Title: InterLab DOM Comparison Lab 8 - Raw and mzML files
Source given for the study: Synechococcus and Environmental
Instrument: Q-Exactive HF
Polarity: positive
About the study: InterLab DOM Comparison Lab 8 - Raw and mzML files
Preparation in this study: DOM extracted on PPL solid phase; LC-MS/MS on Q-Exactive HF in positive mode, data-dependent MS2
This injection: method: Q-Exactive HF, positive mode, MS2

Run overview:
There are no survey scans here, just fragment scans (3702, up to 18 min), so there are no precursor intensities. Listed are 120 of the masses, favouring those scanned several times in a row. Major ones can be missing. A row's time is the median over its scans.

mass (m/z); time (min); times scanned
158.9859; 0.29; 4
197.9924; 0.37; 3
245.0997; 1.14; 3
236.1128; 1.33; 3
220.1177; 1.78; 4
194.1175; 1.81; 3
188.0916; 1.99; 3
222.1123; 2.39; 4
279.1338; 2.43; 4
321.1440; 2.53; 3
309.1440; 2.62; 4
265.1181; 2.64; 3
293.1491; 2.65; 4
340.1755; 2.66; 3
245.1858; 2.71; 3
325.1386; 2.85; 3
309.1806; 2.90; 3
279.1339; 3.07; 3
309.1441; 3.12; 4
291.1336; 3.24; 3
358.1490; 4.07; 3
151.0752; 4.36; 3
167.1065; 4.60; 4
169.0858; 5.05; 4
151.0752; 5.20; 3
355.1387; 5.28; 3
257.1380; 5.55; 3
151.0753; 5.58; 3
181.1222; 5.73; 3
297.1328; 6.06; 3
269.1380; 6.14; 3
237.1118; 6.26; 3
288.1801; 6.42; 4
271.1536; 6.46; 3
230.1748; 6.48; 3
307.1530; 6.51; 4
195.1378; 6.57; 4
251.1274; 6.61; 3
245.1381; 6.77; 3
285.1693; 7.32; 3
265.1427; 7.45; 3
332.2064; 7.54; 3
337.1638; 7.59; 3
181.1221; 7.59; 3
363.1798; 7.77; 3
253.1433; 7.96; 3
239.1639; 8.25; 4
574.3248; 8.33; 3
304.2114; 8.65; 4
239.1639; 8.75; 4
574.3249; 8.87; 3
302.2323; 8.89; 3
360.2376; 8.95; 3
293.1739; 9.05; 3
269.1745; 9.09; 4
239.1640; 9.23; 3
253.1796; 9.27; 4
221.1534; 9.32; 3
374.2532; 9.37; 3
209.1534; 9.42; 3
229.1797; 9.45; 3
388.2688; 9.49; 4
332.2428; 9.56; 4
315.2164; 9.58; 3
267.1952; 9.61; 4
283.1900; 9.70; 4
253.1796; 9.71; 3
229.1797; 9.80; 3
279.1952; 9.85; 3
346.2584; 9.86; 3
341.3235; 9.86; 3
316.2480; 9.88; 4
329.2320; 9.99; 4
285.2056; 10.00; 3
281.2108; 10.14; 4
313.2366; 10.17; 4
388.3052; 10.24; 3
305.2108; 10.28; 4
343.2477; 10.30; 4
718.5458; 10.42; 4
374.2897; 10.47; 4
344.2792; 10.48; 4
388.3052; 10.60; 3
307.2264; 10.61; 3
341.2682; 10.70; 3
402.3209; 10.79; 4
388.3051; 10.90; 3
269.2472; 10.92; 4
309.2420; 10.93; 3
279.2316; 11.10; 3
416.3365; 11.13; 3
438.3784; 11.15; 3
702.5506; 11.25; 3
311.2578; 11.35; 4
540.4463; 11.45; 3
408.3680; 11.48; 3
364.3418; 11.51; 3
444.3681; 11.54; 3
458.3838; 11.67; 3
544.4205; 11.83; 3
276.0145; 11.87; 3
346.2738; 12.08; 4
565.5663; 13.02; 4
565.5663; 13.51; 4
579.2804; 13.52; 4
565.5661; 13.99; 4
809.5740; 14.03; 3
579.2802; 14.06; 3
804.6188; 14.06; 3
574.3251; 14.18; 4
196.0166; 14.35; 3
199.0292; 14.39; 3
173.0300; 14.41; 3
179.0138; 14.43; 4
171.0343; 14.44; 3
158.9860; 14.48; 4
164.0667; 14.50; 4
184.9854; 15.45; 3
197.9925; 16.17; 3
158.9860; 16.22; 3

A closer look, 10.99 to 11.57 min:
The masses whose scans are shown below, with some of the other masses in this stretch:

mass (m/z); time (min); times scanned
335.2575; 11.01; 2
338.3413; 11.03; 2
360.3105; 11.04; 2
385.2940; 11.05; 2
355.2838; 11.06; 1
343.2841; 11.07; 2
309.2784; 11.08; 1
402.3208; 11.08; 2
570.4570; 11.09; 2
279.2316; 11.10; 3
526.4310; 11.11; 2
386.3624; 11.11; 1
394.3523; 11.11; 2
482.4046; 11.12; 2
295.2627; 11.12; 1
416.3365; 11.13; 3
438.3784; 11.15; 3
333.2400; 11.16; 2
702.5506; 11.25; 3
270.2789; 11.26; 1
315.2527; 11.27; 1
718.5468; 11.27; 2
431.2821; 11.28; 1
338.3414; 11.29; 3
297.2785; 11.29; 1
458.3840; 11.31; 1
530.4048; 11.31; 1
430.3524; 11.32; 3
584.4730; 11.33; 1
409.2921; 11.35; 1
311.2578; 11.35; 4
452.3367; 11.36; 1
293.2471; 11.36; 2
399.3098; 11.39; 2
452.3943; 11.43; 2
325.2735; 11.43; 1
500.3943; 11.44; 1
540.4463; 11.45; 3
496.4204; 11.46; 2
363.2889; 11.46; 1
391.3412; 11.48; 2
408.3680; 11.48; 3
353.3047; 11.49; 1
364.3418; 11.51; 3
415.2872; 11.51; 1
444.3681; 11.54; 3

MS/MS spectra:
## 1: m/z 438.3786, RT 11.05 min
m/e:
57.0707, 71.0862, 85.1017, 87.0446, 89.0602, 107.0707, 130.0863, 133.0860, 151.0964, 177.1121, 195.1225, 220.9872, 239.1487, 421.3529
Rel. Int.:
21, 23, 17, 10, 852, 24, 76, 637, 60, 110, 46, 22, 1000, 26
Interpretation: Ion C23H52NO6+, likely [M+NH4]+ of C23H48O6; structure open. Estimated probability 0.90.
Peaks: 239.1487 C10H23O6+ loss of C13H29N; 195.1225 C8H19O5+; 151.0964 C6H15O4+
Structure candidates for C23H48O6 [M+NH4]+, most likely first: 2-[2-[2-[2-(2-tridecoxyethoxy)ethoxy]ethoxy]ethoxy]ethanol, CCCCCCCCCCCCCOCCOCCOCCOCCOCCO, p=20%; CCCCCCCCCCCC(C)OCCOCCOCCOCCOCCO (in silico), p=11%; not listed, p=69%

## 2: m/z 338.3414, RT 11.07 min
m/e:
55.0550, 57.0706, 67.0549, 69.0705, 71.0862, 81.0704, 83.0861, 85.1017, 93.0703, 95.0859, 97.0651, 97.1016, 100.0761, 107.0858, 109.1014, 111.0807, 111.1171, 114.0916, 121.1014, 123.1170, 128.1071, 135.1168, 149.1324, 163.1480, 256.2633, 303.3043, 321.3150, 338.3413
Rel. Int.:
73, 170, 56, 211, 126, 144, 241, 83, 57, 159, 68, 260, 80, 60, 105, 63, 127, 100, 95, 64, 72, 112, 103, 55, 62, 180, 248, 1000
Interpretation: A weak lead: FA 22:1 amide, C22H43NO, [M+H]+. Estimated probability 0.58.
Peaks: 338.3413 C22H44NO+ (precursor); 321.3150 C22H41O+ loss of NH3; 303.3043 C22H39+ loss of H2O + NH3; 256.2633 C16H34NO+ loss of C6H10; 163.1480 C12H19+; 149.1324 C11H17+; 135.1168 C10H15+; 128.1071 C7H14NO+; 123.1170 C9H15+; 121.1014 C9H13+; 114.0916 C6H12NO+; 111.1171 C8H15+; 111.0807 C7H11O+; 109.1014 C8H13+; 107.0858 C8H11+; 100.0761 C5H10NO+; 97.1016 C7H13+; 97.0651 C6H9O+; 95.0859 C7H11+; 93.0703 C7H9+; 85.1017 C6H13+; 83.0861 C6H11+; 81.0704 C6H9+; 71.0862 C5H11+; 69.0705 C5H9+; 67.0549 C5H7+; 57.0706 C4H9+; 55.0550 C4H7+

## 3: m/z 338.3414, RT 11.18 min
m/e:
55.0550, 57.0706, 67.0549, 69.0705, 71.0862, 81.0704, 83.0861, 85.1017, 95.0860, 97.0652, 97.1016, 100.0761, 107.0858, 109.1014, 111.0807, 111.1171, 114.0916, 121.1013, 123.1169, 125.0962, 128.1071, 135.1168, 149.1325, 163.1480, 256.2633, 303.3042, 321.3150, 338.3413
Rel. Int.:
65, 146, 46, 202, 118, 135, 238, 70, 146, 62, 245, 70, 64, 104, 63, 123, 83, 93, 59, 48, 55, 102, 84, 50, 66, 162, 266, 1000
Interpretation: Ion C22H44NO+, likely [M+H]+ of C22H43NO; structure open. Estimated probability 0.95. Class: Fatty Acyls.
Peaks: 338.3413 C22H44NO+ (precursor); 321.3150 C22H41O+ loss of NH3; 303.3042 C22H39+ loss of H2O + NH3; 256.2633 C16H34NO+ loss of C6H10; 163.1480 C12H19+; 149.1325 C11H17+; 135.1168 C10H15+; 128.1071 C7H14NO+; 125.0962 C8H13O+; 123.1169 C9H15+; 121.1013 C9H13+; 114.0916 C6H12NO+; 111.1171 C8H15+; 111.0807 C7H11O+; 109.1014 C8H13+; 107.0858 C8H11+; 100.0761 C5H10NO+; 97.1016 C7H13+; 97.0652 C6H9O+; 95.0860 C7H11+; 85.1017 C6H13+; 83.0861 C6H11+; 81.0704 C6H9+; 71.0862 C5H11+; 69.0705 C5H9+; 67.0549 C5H7+; 57.0706 C4H9+; 55.0550 C4H7+

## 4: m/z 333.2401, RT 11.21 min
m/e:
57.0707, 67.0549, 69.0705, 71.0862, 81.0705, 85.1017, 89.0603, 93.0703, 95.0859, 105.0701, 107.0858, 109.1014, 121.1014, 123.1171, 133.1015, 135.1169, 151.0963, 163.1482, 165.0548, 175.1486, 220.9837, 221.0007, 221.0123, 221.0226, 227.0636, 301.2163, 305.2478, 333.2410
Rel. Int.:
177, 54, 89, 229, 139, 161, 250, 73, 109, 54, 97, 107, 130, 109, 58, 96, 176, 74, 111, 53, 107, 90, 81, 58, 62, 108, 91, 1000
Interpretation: Tentative composition C19H34NaO3+. This ion alone may not settle the call. Estimated probability 0.71.
Peaks: 333.2410 C19H34NaO3+ (precursor); 175.1486 C13H19+; 163.1482 C12H19+ loss of C7H15NaO3; 135.1169 C10H15+ loss of C9H19NaO3; 133.1015 C10H13+; 123.1171 C9H15+; 121.1014 C9H13+; 109.1014 C8H13+; 107.0858 C8H11+; 105.0701 C8H9+; 95.0859 C7H11+; 93.0703 C7H9+; 85.1017 C6H13+; 81.0705 C6H9+; 71.0862 C5H11+; 69.0705 C5H9+; 67.0549 C5H7+; 57.0707 C4H9+

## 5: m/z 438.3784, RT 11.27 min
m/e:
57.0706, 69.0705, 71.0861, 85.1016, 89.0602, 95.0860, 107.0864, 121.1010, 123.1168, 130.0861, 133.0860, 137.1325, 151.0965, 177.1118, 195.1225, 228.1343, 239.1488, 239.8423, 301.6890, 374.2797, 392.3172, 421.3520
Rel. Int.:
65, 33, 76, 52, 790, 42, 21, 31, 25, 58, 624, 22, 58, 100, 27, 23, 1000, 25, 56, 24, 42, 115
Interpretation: Ion C23H52NO6+, likely [M+NH4]+ of C23H48O6; structure open. Estimated probability 0.88. Class: Organooxygen compounds.
Peaks: 421.3520 C23H49O6+ loss of NH3; 239.1488 C10H23O6+ loss of C13H29N; 151.0965 C6H15O4+; 95.0860 C7H11+; 85.1016 C6H13+; 71.0861 C5H11+; 57.0706 C4H9+
Structure candidates for C23H48O6 [M+NH4]+, most likely first: 2-[2-[2-[2-(2-tridecoxyethoxy)ethoxy]ethoxy]ethoxy]ethanol, CCCCCCCCCCCCCOCCOCCOCCOCCOCCO, p=20%; CCCCCCCCCCCC(C)OCCOCCOCCOCCOCCO (in silico), p=11%; not listed, p=69%

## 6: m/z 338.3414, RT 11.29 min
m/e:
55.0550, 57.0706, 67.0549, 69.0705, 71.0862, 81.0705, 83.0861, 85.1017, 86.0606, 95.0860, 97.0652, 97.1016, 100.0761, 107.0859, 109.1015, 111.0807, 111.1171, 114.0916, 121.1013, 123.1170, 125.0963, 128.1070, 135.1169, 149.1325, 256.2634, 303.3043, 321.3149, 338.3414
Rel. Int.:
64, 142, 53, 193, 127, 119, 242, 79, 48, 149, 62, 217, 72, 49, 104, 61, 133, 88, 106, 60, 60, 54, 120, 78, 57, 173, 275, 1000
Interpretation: Ion C22H44NO+, likely [M+H]+ of C22H43NO; structure open. Estimated probability 0.95. Class: Fatty Acyls.
Peaks: 338.3414 C22H44NO+ (precursor); 321.3149 C22H41O+ loss of NH3; 303.3043 C22H39+ loss of H2O + NH3; 256.2634 C16H34NO+ loss of C6H10; 149.1325 C11H17+; 135.1169 C10H15+; 128.1070 C7H14NO+; 125.0963 C8H13O+; 123.1170 C9H15+; 121.1013 C9H13+; 114.0916 C6H12NO+; 111.1171 C8H15+; 111.0807 C7H11O+; 109.1015 C8H13+; 107.0859 C8H11+; 100.0761 C5H10NO+; 97.1016 C7H13+; 97.0652 C6H9O+; 95.0860 C7H11+; 86.0606 C4H8NO+; 85.1017 C6H13+; 83.0861 C6H11+; 81.0705 C6H9+; 71.0862 C5H11+; 69.0705 C5H9+; 67.0549 C5H7+; 57.0706 C4H9+; 55.0550 C4H7+

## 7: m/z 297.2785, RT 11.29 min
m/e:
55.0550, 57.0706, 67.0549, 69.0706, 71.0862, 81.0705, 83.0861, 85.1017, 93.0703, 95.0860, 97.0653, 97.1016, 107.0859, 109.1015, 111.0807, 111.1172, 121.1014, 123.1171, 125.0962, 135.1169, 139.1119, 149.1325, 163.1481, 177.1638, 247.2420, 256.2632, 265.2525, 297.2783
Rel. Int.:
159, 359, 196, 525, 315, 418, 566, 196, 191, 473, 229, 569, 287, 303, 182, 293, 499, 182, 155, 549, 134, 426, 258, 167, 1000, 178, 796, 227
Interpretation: Ion C19H37O2+, likely [M+H]+ of C19H36O2; structure open. Estimated probability 0.83. Class: Fatty Acyls.
Peaks: 297.2783 C19H37O2+ (precursor); 265.2525 C18H33O+ loss of CH4O; 247.2420 C18H31+; 163.1481 C12H19+; 149.1325 C11H17+; 139.1119 C9H15O+ loss of C10H22O; 135.1169 C10H15+; 125.0962 C8H13O+ loss of C11H24O; 123.1171 C9H15+ loss of C10H22O2; 121.1014 C9H13+; 111.1172 C8H15+ loss of C11H22O2; 111.0807 C7H11O+ loss of C12H26O; 109.1015 C8H13+ loss of C11H24O2; 107.0859 C8H11+; 97.1016 C7H13+; 97.0653 C6H9O+; 95.0860 C7H11+; 93.0703 C7H9+; 85.1017 C6H13+; 83.0861 C6H11+; 81.0705 C6H9+; 71.0862 C5H11+; 69.0706 C5H9+; 67.0549 C5H7+; 57.0706 C4H9+; 55.0550 C4H7+

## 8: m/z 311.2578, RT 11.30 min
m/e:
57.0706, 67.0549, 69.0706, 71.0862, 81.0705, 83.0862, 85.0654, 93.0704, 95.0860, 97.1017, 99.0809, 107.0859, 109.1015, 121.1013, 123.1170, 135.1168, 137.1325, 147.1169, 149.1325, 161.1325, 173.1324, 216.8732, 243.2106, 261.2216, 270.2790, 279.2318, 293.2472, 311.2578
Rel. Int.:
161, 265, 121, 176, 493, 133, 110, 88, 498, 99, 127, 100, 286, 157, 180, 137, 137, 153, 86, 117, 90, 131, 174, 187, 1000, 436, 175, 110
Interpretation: Ion formula C19H35O3+; adduct and structure open. Estimated probability 1.00.
Peaks: 311.2578 C19H35O3+ (precursor); 293.2472 C19H33O2+ loss of H2O; 279.2318 C18H31O2+ loss of CH4O; 261.2216 C18H29O+; 243.2106 C18H27+; 161.1325 C12H17+; 149.1325 C11H17+ loss of C8H18O3; 147.1169 C11H15+; 137.1325 C10H17+ loss of C9H18O3; 135.1168 C10H15+ loss of C9H20O3; 123.1170 C9H15+ loss of C10H20O3; 121.1013 C9H13+ loss of C10H22O3; 109.1015 C8H13+; 107.0859 C8H11+; 99.0809 C6H11O+; 97.1017 C7H13+; 95.0860 C7H11+; 93.0704 C7H9+; 85.0654 C5H9O+; 83.0862 C6H11+; 81.0705 C6H9+; 71.0862 C5H11+; 69.0706 C5H9+; 67.0549 C5H7+; 57.0706 C4H9+

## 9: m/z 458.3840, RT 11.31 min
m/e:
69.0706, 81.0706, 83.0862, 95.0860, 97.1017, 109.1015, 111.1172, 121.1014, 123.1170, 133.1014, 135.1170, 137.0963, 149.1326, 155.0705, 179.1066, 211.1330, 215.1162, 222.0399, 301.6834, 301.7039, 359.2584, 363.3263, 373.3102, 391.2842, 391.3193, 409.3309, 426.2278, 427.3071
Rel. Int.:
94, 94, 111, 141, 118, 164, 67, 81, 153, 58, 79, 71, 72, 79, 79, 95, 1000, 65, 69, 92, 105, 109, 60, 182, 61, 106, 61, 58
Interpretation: Tentative composition C26H52NO5+. This scan alone may not settle the call. Estimated probability 0.73.
Peaks: 409.3309 C25H45O4+; 373.3102 C25H41O2+; 363.3263 C24H43O2+; 211.1330 C12H19O3+; 179.1066 C11H15O2+; 155.0705 C8H11O3+; 149.1326 C11H17+; 137.0963 C9H13O+; 135.1170 C10H15+; 133.1014 C10H13+; 123.1170 C9H15+; 121.1014 C9H13+; 111.1172 C8H15+; 109.1015 C8H13+; 97.1017 C7H13+; 95.0860 C7H11+; 83.0862 C6H11+; 81.0706 C6H9+; 69.0706 C5H9+

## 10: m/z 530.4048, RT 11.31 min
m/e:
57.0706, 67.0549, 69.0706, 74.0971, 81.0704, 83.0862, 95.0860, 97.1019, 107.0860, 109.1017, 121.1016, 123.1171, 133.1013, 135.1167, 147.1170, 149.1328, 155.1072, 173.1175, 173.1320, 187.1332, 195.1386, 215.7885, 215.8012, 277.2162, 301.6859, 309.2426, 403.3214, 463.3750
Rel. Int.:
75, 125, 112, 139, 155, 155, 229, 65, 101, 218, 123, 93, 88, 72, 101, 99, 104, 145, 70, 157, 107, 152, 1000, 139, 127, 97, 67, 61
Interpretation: Ion C29H56NO7+, likely [M+NH4]+ of C29H52O7; structure open. This scan alone may not settle the call. Estimated probability 0.88.
Peaks: 403.3214 C26H43O3+; 309.2426 C19H33O3+; 277.2162 C18H29O2+; 195.1386 C12H19O2+; 187.1332 C10H19O3+; 173.1320 C13H17+; 173.1175 C9H17O3+; 155.1072 C9H15O2+; 149.1328 C11H17+; 147.1170 C11H15+; 135.1167 C10H15+; 133.1013 C10H13+; 123.1171 C9H15+; 121.1016 C9H13+; 109.1017 C8H13+; 107.0860 C8H11+; 97.1019 C7H13+; 95.0860 C7H11+; 83.0862 C6H11+; 81.0704 C6H9+; 69.0706 C5H9+; 67.0549 C5H7+; 57.0706 C4H9+

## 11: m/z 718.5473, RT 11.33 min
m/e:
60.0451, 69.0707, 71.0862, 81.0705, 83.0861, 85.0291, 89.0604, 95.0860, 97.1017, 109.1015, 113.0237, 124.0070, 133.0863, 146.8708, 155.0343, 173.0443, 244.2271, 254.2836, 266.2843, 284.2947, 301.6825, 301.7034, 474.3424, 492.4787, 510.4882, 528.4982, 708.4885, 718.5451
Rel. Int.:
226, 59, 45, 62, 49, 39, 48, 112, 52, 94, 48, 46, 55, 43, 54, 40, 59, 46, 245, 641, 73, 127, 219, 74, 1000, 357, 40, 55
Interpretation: Ion C39H76NO10+, likely [M+H]+ of C39H75NO10; structure open. Estimated probability 0.90. Class: Sphingolipids.
Peaks: 718.5451 C39H76NO10+ (precursor); 528.4982 C32H66NO4+ loss of C7H10O6; 510.4882 C32H64NO3+; 492.4787 C32H62NO2+; 474.3424 C25H48NO7+; 284.2947 C18H38NO+; 266.2843 C18H36N+; 244.2271 C14H30NO2+; 173.0443 C7H9O5+; 155.0343 C7H7O4+; 113.0237 C5H5O3+; 109.1015 C8H13+; 97.1017 C7H13+; 95.0860 C7H11+; 83.0861 C6H11+; 81.0705 C6H9+; 71.0862 C5H11+; 69.0707 C5H9+; 60.0451 C2H6NO+
Structure candidates for C39H75NO10 [M+H]+, most likely first: CCCCCCCCCCCCCCCC(O)C(COC1OC(C(=O)OC)C(O)C(O)C1O)NC(=O)C(O)CCCCCCCCCCCC, p=16%; not listed, p=84%

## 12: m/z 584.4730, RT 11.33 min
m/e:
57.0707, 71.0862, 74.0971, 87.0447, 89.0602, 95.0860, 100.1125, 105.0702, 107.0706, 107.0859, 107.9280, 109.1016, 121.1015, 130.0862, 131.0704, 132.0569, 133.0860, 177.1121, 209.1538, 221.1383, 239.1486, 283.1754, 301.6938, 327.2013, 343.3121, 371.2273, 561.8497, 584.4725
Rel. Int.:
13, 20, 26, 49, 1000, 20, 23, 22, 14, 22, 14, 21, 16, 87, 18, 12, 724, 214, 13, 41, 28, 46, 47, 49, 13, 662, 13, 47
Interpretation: [M+NH4]+ of C30H62O9; a weak lead is CCCCCCCCCCCCCCOCCOCCOCCOCCOCCOCCOCCOCCO or something close to it. Estimated probability 0.58. Class: Organooxygen compounds.
Peaks: 584.4725 C30H66NO9+ (precursor); 371.2273 C16H35O9+; 327.2013 C14H31O8+; 283.1754 C12H27O7+; 221.1383 C10H21O5+; 177.1121 C8H17O4+; 133.0860 C6H13O3+; 89.0602 C4H9O2+; 87.0447 C4H7O2+

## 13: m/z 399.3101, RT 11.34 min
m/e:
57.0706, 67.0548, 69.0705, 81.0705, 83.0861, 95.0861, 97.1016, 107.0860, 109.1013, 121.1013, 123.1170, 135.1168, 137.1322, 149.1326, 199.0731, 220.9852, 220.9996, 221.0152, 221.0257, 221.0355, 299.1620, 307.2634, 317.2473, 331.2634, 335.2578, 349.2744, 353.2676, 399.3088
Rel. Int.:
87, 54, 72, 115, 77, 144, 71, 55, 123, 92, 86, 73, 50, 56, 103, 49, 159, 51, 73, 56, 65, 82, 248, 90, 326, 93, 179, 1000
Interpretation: By mass alone: 149.1326 C11H17+, 135.1168 C10H15+, 123.1170 C9H15+, 121.1013 C9H13+, 109.1013 C8H13+, 107.0860 C8H11+, 97.1016 C7H13+, 95.0861 C7H11+, 83.0861 C6H11+, 81.0705 C6H9+.

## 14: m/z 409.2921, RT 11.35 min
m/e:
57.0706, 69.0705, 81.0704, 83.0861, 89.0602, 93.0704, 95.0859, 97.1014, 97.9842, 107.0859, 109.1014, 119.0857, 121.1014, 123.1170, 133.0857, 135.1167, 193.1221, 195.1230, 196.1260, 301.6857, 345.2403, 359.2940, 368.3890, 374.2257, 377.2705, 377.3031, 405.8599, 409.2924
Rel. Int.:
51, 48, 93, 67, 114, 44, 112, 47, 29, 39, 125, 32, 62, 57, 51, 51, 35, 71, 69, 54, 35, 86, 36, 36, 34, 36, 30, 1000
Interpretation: Tentative composition C22H42NaO5+. This scan alone may not settle the call. Estimated probability 0.89.
Peaks: 409.2924 C22H42NaO5+ (precursor); 195.1230 C8H19O5+; 193.1221 C12H17O2+; 135.1167 C10H15+; 123.1170 C9H15+; 121.1014 C9H13+; 119.0857 C9H11+; 109.1014 C8H13+; 107.0859 C8H11+; 97.1014 C7H13+; 95.0859 C7H11+; 93.0704 C7H9+; 83.0861 C6H11+; 81.0704 C6H9+; 69.0705 C5H9+; 57.0706 C4H9+

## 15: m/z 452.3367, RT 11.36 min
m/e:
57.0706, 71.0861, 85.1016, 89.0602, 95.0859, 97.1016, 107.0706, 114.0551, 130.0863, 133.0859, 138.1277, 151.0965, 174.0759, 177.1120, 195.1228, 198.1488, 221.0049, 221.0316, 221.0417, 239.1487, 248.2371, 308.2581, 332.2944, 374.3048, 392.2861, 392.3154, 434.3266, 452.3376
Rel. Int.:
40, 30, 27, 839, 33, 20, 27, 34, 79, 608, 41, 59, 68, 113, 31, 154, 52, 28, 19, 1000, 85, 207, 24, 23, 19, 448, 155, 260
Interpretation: Tentative composition C26H46NO5+. This scan alone may not settle the call. Estimated probability 0.80.
Peaks: 452.3376 C26H46NO5+ (precursor); 434.3266 C26H44NO4+ loss of H2O; 308.2581 C19H34NO2+ loss of C7H12O3; 248.2371 C17H30N+; 198.1488 C11H20NO2+; 174.0759 C7H12NO4+; 151.0965 C6H15O4+; 138.1277 C9H16N+; 130.0863 C6H12NO2+; 57.0706 C4H9+

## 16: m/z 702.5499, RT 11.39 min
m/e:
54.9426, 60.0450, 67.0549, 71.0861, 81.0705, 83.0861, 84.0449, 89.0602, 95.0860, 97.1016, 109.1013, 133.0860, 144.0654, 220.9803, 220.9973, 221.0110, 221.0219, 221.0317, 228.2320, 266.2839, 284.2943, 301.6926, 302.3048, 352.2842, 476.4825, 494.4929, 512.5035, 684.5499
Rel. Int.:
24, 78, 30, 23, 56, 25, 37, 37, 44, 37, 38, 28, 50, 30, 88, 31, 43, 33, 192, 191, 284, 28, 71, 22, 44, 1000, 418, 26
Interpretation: Ion C39H76NO9+, likely [M+H]+ of C39H75NO9; structure open. Estimated probability 0.84. Class: Sphingolipids.
Peaks: 512.5035 C32H66NO3+ loss of C7H10O6; 494.4929 C32H64NO2+; 476.4825 C32H62NO+; 284.2943 C18H38NO+; 266.2839 C18H36N+; 228.2320 C14H30NO+; 144.0654 C6H10NO3+; 95.0860 C7H11+; 81.0705 C6H9+; 60.0450 C2H6NO+

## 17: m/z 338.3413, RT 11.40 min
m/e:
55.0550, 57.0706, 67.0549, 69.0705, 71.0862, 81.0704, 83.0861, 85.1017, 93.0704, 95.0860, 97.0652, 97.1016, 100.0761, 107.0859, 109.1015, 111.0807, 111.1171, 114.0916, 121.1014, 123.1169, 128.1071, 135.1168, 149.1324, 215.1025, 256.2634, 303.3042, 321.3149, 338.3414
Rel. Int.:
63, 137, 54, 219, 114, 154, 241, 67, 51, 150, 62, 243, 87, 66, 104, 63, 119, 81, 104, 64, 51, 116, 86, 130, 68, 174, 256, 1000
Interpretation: A weak lead: FA 22:1 amide, C22H43NO, [M+H]+. Estimated probability 0.58.
Peaks: 338.3414 C22H44NO+ (precursor); 321.3149 C22H41O+ loss of NH3; 303.3042 C22H39+ loss of H2O + NH3; 256.2634 C16H34NO+ loss of C6H10; 149.1324 C11H17+; 135.1168 C10H15+; 128.1071 C7H14NO+; 123.1169 C9H15+; 121.1014 C9H13+; 114.0916 C6H12NO+; 111.1171 C8H15+; 111.0807 C7H11O+; 109.1015 C8H13+; 107.0859 C8H11+; 100.0761 C5H10NO+; 97.1016 C7H13+; 97.0652 C6H9O+; 95.0860 C7H11+; 93.0704 C7H9+; 85.1017 C6H13+; 83.0861 C6H11+; 81.0704 C6H9+; 71.0862 C5H11+; 69.0705 C5H9+; 67.0549 C5H7+; 57.0706 C4H9+; 55.0550 C4H7+

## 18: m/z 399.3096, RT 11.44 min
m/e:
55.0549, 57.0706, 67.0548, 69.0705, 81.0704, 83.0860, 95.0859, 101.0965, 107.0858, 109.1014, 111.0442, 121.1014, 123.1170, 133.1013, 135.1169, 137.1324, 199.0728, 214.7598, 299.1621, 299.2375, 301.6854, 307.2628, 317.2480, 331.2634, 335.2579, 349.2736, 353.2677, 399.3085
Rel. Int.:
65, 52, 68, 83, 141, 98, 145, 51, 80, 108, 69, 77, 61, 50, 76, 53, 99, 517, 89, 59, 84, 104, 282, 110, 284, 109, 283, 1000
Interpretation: Mass differences fit C2H6O to 353.2677. By mass alone: 137.1324 C10H17+, 135.1169 C10H15+, 133.1013 C10H13+, 123.1170 C9H15+, 121.1014 C9H13+, 111.0442 C6H7O2+, 109.1014 C8H13+, 107.0858 C8H11+, 101.0965 C6H13O+, 95.0859 C7H11+, 83.0860 C6H11+, 81.0704 C6H9+.

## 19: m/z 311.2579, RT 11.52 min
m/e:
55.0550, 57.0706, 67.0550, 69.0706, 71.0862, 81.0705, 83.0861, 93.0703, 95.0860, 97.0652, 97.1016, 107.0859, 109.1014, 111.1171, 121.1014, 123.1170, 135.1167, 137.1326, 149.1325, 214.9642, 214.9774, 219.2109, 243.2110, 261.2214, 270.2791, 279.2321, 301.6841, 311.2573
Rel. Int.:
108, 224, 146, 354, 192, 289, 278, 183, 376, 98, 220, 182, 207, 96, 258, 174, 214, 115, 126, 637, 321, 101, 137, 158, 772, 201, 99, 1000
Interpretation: Ion formula C19H35O3+; adduct and structure open. Estimated probability 1.00.
Peaks: 311.2573 C19H35O3+ (precursor); 279.2321 C18H31O2+ loss of CH4O; 261.2214 C18H29O+; 243.2110 C18H27+; 219.2109 C16H27+ loss of C3H8O3; 149.1325 C11H17+ loss of C8H18O3; 137.1326 C10H17+ loss of C9H18O3; 135.1167 C10H15+ loss of C9H20O3; 123.1170 C9H15+ loss of C10H20O3; 121.1014 C9H13+ loss of C10H22O3; 111.1171 C8H15+; 109.1014 C8H13+; 107.0859 C8H11+; 97.1016 C7H13+; 97.0652 C6H9O+; 95.0860 C7H11+; 93.0703 C7H9+; 83.0861 C6H11+; 81.0705 C6H9+; 71.0862 C5H11+; 69.0706 C5H9+; 67.0550 C5H7+; 57.0706 C4H9+; 55.0550 C4H7+

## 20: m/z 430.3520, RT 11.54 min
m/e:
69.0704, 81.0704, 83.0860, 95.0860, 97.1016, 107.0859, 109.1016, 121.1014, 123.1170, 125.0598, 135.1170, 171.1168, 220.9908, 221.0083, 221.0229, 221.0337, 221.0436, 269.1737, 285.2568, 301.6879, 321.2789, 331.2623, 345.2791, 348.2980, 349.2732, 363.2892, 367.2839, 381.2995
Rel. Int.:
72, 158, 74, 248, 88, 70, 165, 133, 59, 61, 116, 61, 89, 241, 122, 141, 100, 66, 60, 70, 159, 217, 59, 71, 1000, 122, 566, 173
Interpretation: Ion C24H48NO5+, likely [M+NH4]+ of C24H44O5; structure open. Estimated probability 0.94.
Peaks: 381.2995 C23H41O4+; 367.2839 C22H39O4+; 363.2892 C23H39O3+; 345.2791 C23H37O2+; 321.2789 C21H37O2+; 171.1168 C13H15+; 135.1170 C10H15+; 125.0598 C7H9O2+; 123.1170 C9H15+; 121.1014 C9H13+; 109.1016 C8H13+; 107.0859 C8H11+; 97.1016 C7H13+; 95.0860 C7H11+; 83.0860 C6H11+; 81.0704 C6H9+; 69.0704 C5H9+
Structure candidates for C24H44O5 [M+NH4]+, most likely first: CCCCCCCCCCCCCCCCC1(OC)C=CC(CC(=O)OC)OO1, p=16%; not listed, p=84%

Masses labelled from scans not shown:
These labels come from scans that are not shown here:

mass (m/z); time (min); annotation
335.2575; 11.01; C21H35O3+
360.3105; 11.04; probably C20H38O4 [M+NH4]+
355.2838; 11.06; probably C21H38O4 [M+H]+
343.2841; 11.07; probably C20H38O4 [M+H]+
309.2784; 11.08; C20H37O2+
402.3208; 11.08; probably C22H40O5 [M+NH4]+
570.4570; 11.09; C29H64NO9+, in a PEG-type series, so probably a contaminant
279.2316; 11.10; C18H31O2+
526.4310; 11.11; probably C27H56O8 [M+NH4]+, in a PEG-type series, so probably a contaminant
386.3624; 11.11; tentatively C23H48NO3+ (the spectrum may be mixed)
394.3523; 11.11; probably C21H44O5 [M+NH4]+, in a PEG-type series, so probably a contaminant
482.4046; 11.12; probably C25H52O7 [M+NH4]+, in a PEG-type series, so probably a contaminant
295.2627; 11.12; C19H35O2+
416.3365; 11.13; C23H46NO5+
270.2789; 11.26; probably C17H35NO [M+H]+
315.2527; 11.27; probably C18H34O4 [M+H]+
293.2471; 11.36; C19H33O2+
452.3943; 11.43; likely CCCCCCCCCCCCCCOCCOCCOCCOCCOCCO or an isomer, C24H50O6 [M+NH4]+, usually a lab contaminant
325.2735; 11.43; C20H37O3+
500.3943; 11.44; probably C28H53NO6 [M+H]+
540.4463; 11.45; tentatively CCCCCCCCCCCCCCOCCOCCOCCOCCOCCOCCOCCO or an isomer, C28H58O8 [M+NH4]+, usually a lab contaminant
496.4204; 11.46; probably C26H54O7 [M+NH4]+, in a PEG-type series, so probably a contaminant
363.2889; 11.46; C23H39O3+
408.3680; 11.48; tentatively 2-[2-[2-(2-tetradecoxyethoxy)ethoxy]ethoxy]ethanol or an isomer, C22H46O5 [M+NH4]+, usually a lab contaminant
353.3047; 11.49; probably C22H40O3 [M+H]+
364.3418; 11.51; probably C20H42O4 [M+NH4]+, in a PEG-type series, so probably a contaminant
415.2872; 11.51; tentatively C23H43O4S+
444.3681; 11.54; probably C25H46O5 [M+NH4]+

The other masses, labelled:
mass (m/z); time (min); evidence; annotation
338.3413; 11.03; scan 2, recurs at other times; tentatively FA 22:1 amide, C22H43NO [M+H]+, usually a lab contaminant (perhaps background, or a peak's tail)
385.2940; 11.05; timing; probably [M+H]+ of the molecule that gives 402.3208 (C22H40O5)
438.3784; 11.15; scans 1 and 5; probably C23H48O6 [M+NH4]+, in a PEG-type series, so probably a contaminant
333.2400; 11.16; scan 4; tentatively C19H34NaO3+
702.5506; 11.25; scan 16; probably C39H75NO9 [M+H]+
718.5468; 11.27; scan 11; probably C39H75NO10 [M+H]+
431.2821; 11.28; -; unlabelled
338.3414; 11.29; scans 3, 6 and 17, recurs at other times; tentatively FA 22:1 amide, C22H43NO [M+H]+, usually a lab contaminant (perhaps background, or a peak's tail)
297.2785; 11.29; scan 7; probably C19H36O2 [M+H]+
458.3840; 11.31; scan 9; tentatively C26H52NO5+
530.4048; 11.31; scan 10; probably C29H52O7 [M+NH4]+
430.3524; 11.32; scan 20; probably C24H44O5 [M+NH4]+
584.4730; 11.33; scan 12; tentatively CCCCCCCCCCCCCCOCCOCCOCCOCCOCCOCCOCCOCCO or an isomer, C30H62O9 [M+NH4]+, usually a lab contaminant
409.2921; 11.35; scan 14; tentatively C22H42NaO5+
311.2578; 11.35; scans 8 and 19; C19H35O3+
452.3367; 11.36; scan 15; tentatively C26H46NO5+
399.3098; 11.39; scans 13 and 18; unlabelled
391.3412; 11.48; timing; probably [M+H]+ of the molecule that gives 408.3680 (C22H46O5), usually a lab contaminant

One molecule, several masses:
- At 11.08 min, 2 masses probably come from one molecule, C22H40O5: 402.3208 [M+NH4]+ and 385.2940 [M+H]+.
- At 11.48 min, 2 masses probably come from one molecule, tentatively 2-[2-[2-(2-tetradecoxyethoxy)ethoxy]ethoxy]ethanol or an isomer (C22H46O5), usually a lab contaminant: 408.3680 [M+NH4]+ and 391.3412 [M+H]+.